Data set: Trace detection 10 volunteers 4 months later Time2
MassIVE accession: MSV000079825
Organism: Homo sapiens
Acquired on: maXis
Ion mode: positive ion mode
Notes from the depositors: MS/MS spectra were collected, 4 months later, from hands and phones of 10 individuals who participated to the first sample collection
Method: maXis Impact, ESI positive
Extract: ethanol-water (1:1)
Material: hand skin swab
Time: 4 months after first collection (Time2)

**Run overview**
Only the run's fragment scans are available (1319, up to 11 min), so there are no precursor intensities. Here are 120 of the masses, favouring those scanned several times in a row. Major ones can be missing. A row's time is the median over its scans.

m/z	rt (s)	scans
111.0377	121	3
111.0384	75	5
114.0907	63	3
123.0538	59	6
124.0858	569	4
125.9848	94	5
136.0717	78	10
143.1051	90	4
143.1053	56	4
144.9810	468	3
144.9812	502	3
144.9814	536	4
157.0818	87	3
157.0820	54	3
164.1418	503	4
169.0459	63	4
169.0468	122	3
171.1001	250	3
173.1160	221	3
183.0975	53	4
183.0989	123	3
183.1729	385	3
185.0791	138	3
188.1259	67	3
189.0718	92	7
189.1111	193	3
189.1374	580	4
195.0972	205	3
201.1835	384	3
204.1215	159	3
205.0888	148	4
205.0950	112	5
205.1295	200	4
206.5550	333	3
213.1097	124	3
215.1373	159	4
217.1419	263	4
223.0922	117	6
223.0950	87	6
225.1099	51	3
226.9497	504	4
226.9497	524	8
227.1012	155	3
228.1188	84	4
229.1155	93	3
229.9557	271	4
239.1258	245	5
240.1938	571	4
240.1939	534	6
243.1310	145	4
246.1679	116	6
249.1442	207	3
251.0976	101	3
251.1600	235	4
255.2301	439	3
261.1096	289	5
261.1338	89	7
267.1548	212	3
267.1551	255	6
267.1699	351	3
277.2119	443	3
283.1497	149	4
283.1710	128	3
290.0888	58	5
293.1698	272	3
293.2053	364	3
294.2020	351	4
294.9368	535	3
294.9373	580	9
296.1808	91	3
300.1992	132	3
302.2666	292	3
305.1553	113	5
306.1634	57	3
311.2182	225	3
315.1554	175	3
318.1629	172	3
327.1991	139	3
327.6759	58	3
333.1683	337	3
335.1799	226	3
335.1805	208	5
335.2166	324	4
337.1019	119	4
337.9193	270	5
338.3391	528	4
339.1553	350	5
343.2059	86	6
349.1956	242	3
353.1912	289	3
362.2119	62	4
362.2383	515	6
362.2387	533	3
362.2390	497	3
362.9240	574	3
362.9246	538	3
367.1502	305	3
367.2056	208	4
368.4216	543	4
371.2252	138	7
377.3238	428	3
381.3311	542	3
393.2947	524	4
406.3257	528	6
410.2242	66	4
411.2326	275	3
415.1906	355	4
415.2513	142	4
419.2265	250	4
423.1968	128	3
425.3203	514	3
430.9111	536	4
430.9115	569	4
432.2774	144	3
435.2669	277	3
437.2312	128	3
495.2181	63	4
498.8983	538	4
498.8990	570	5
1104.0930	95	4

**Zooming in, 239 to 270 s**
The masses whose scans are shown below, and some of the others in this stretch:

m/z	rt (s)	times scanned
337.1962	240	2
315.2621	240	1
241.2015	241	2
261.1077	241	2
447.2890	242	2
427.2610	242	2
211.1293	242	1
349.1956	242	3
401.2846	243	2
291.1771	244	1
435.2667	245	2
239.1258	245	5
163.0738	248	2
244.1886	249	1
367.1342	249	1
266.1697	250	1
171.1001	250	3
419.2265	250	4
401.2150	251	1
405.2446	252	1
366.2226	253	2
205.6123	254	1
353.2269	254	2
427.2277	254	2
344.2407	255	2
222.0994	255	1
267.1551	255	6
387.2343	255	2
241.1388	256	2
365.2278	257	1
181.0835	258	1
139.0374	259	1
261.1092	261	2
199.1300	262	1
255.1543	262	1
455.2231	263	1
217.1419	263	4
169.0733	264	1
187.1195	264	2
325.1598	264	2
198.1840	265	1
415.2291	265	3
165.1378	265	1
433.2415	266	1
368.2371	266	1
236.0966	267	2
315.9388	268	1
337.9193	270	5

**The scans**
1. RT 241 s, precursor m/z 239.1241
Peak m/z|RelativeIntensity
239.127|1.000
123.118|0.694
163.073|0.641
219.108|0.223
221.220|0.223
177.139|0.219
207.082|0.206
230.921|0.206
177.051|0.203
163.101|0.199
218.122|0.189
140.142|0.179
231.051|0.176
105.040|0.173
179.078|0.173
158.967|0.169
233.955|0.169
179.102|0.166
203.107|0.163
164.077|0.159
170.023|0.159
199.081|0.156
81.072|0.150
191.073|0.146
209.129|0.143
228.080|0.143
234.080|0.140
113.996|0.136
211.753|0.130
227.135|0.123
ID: The ion is C13H19O4+. This scan alone may not settle the call. Much of the strong signal is not assigned to this ion.

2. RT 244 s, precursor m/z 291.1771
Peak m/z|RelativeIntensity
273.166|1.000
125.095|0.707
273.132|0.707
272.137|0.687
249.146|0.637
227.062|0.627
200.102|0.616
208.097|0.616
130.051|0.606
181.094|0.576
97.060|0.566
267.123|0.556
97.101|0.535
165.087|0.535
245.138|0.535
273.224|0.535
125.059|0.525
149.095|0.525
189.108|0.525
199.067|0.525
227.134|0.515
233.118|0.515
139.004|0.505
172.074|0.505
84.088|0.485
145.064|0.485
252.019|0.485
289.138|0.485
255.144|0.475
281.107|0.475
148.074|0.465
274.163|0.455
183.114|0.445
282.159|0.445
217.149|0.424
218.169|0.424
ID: Losses from the precursor: H2O to 273.166, C2H6O to 245.138. Ion formula probably C14H27O6+. This scan alone may not settle the call. Much of the strong signal is not assigned to this ion.

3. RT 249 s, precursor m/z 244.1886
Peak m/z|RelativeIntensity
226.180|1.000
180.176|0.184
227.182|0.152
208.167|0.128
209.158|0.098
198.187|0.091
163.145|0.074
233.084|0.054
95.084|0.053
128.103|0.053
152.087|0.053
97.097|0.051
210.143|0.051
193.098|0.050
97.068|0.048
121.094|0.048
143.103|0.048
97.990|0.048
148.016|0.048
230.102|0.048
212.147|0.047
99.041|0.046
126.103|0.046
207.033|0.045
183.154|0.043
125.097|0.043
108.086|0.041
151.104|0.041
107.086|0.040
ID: Losses from the precursor: H2O to 226.180, 2 H2O to 208.167. C13H26NO3+; most likely C13H25NO3 as [M+H]+. No structure assigned. Confidence 0.78.
Candidates for C13H25NO3 [M+H]+, with the chance of each:
N-Undecanoylglycine, CCCCCCCCCCC(=O)NCC(=O)O (0.14)
something else (0.86)

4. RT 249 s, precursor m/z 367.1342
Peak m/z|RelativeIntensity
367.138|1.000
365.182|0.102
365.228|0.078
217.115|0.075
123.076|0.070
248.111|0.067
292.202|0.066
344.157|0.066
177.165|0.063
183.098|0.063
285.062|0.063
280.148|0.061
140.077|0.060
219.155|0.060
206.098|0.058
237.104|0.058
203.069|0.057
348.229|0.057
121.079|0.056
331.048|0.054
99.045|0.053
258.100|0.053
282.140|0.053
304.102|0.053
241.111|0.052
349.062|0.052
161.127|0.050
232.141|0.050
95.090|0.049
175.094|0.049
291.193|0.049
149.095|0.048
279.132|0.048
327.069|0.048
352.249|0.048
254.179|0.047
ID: Ion formula probably C16H24NaO8+. Another ion of the same compound would help confirm this.

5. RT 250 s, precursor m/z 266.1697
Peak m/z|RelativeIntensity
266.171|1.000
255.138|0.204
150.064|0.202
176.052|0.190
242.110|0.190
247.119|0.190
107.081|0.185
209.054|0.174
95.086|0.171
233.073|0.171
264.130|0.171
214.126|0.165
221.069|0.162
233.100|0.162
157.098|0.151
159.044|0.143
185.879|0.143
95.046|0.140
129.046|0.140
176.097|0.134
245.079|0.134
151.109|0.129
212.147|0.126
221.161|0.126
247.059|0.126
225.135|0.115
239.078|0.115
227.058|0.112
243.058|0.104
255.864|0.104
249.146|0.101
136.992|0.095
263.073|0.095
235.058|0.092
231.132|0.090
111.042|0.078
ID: Elutes with scan 3, and the two masses fit one molecule, C13H25NO3, as [M+H]+ there and [M+Na]+ here. So this ion is probably C13H25NNaO3+.

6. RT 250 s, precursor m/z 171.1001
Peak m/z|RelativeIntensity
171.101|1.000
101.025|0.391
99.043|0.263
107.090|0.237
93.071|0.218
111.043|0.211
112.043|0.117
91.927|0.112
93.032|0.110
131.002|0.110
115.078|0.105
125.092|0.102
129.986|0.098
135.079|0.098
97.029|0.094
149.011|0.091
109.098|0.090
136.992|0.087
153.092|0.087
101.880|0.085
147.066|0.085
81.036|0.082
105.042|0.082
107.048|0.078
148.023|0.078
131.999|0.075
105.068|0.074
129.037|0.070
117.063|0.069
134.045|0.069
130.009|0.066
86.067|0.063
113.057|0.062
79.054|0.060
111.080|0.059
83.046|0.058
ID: Losses from the precursor: 2 H2O to 135.079, C2H4O2 to 111.080. Ion formula probably C9H15O3+.

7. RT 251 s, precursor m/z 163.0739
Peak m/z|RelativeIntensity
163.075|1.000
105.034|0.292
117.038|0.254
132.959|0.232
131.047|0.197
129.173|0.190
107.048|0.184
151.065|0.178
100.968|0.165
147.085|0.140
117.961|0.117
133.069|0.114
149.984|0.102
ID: Losses from the precursor: CH4O to 131.047. The ion is C10H11O2+. This scan alone may not settle the call.

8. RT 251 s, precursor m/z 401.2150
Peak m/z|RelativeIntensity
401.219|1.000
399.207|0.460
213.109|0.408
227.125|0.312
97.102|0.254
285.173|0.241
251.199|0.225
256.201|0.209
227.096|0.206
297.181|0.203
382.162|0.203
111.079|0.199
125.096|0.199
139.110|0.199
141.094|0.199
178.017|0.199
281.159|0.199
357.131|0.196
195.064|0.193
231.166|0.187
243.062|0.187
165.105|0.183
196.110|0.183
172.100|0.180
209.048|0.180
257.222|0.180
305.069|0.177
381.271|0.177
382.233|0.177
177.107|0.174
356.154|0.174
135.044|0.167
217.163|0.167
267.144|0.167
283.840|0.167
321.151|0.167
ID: Ion formula probably C20H33O8+. Another ion of the same compound would help confirm this. Much of the strong signal is not assigned to this ion.

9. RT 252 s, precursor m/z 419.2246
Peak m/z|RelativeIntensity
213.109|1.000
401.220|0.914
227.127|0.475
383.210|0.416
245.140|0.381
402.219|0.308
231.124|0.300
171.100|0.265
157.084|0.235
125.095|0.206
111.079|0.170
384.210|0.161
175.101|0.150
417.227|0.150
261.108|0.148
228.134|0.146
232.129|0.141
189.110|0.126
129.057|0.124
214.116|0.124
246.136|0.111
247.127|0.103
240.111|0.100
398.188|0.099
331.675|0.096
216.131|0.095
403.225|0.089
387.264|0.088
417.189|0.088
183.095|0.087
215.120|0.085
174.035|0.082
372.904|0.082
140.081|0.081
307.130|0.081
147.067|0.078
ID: The ion is C20H35O9+. Confidence 1.00. Likely class: Glycerolipids.

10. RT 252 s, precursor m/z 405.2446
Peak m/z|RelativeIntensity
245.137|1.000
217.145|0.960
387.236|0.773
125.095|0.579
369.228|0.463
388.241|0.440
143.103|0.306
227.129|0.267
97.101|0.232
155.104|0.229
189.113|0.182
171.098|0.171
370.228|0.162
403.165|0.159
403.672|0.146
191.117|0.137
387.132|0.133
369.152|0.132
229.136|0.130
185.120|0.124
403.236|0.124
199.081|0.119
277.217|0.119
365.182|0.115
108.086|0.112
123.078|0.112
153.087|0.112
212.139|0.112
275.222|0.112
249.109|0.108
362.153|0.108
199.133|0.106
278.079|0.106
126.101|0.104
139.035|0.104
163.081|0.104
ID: Losses from the precursor: H2O to 387.236, 2 H2O to 369.228. Ion formula probably C20H37O8+.

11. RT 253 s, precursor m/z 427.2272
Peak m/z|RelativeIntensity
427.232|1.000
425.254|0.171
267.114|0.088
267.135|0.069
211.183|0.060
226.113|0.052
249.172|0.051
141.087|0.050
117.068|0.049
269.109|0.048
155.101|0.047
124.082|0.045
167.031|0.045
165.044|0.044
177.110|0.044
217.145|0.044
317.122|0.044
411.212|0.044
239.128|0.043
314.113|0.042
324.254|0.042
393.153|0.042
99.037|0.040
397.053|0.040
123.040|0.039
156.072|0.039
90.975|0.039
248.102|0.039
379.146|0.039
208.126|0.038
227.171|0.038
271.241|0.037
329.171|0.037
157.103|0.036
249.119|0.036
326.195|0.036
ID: The ion is C20H36NaO8+. Another ion of the same compound would help confirm this.

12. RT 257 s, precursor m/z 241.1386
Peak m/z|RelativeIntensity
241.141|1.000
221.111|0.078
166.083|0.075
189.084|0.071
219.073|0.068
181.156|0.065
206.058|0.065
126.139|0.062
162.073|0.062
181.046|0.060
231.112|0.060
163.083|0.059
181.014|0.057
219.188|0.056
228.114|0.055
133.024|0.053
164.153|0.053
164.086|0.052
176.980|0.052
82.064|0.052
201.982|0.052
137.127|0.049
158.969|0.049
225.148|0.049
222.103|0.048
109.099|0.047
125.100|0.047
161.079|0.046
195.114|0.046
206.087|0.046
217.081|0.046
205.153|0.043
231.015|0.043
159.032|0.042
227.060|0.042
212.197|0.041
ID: Losses from the precursor: C5H8O4 to 109.099. Ion formula probably C11H22NaO4+. Another ion of the same compound would help confirm this.

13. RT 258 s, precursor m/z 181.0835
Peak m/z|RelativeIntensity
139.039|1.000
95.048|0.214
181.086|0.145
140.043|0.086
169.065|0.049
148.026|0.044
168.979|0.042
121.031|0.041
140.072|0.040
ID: [M+H]+ of C10H12O3, probably Propylparaben, CCCOC(=O)c1ccc(O)cc1. Confidence 0.72.
Candidates for C10H12O3 [M+H]+, with the chance of each:
Propylparaben, CCCOC(=O)c1ccc(O)cc1 (0.72)
Isopropylparaben, CC(C)OC(=O)c1ccc(O)cc1 (0.05)
something else (0.23)

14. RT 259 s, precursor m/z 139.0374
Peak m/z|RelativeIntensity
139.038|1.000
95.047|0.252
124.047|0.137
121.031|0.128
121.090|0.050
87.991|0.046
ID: Ion formula probably C7H7O3+. This scan alone may not settle the call.

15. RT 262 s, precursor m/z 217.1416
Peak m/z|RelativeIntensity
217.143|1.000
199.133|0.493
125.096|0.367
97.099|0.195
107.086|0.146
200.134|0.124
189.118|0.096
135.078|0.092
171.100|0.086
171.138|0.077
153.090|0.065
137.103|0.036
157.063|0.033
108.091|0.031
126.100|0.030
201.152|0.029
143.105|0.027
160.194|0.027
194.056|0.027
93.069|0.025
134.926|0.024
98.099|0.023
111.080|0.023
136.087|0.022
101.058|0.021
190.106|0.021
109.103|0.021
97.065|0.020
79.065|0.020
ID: C11H21O4+; most likely C11H20O4 as [M+H]+. No structure assigned. Confidence 0.91.
Candidates for C11H20O4 [M+H]+, with the chance of each:
azelaic acid monoethyl ester, CCOC(=O)CCCCCCCC(=O)O (0.54)
Undecanedioic acid, O=C(O)CCCCCCCCCC(=O)O (0.03)
something else (0.43)

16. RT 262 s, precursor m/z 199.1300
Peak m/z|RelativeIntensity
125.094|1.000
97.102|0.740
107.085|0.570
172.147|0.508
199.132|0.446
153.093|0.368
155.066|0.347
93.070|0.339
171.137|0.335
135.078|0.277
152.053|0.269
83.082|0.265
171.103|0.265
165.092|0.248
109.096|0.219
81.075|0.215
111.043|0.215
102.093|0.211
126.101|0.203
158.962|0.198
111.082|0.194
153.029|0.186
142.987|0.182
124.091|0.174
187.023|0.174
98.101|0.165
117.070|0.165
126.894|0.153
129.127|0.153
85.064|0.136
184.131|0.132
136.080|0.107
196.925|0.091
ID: Comes out with scan 15, and together they fit one molecule, C11H20O4, as [M+H]+ there and [M+H-H2O]+ here. So this ion is probably C11H19O3+.

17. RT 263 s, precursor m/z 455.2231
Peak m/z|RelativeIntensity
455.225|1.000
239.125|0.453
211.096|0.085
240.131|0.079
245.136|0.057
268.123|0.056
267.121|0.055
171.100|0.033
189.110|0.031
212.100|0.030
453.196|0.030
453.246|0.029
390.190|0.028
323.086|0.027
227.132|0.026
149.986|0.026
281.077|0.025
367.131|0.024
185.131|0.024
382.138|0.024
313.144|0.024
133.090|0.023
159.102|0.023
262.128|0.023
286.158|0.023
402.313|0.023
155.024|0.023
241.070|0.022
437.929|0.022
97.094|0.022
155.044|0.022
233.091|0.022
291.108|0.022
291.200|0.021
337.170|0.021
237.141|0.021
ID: Ion formula probably C21H36NaO9+.

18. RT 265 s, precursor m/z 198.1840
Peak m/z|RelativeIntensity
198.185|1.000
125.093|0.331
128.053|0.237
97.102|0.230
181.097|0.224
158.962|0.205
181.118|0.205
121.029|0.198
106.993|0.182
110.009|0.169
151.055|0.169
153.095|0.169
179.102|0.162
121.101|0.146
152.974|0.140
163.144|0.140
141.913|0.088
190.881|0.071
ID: Ion formula probably C12H24NO+. Another ion of the same compound would help confirm this. Much of the strong signal is not assigned to this ion.

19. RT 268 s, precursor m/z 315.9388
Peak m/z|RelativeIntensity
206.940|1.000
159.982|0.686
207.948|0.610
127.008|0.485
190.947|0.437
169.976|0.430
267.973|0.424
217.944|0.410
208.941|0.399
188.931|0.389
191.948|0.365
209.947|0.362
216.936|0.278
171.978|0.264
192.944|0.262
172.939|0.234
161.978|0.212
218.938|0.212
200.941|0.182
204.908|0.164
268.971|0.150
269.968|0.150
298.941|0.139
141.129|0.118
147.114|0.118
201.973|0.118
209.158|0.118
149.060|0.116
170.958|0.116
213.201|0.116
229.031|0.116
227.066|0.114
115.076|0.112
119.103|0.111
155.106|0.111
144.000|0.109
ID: Likely inorganic or metal-containing ion. This scan alone may not settle the call. Confidence 0.70.

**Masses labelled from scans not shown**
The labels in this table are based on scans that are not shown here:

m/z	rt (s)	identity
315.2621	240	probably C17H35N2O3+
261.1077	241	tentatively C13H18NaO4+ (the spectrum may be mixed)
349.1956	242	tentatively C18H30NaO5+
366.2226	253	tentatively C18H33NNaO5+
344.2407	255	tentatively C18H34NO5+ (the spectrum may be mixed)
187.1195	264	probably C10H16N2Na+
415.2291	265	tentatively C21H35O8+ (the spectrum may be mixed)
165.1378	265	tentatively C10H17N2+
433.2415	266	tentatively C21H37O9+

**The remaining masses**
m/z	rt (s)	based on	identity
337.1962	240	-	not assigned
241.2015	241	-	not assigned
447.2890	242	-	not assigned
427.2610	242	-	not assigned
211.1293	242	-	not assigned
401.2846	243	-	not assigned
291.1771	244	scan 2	tentatively C14H27O6+ (the spectrum may be mixed)
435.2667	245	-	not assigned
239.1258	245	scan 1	probably C13H19O4+ (the spectrum may be mixed)
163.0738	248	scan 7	probably C10H11O2+
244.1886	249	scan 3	probably C13H25NO3 [M+H]+
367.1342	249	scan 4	tentatively C16H24NaO8+
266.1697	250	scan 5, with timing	probably [M+Na]+ of the molecule that gives 244.1886 (C13H25NO3)
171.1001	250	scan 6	tentatively C9H15O3+
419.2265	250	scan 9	C20H35O9+
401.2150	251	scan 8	tentatively C20H33O8+ (the spectrum may be mixed)
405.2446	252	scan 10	tentatively C20H37O8+
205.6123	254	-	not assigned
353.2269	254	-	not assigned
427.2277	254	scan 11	probably C20H36NaO8+
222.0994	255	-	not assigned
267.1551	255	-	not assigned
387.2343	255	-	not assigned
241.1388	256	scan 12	tentatively C11H22NaO4+
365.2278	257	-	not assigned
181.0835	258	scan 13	likely Propylparaben, C10H12O3 [M+H]+
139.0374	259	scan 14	tentatively C7H7O3+
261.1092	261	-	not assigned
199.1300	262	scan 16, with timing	probably [M+H-H2O]+ of the molecule that gives 217.1419 (C11H20O4)
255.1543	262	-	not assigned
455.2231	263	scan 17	tentatively C21H36NaO9+
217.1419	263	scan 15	probably C11H20O4 [M+H]+
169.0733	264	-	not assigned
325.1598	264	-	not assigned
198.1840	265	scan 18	tentatively C12H24NO+ (the spectrum may be mixed)
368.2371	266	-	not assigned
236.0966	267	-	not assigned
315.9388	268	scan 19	probably an inorganic or metal-containing ion
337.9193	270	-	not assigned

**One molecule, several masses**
- At 249 s, 2 masses probably come from one molecule, C13H25NO3: 244.1886 [M+H]+ and 266.1697 [M+Na]+.
- At 263 s, 2 masses probably come from one molecule, C11H20O4: 217.1419 [M+H]+ and 199.1300 [M+H-H2O]+.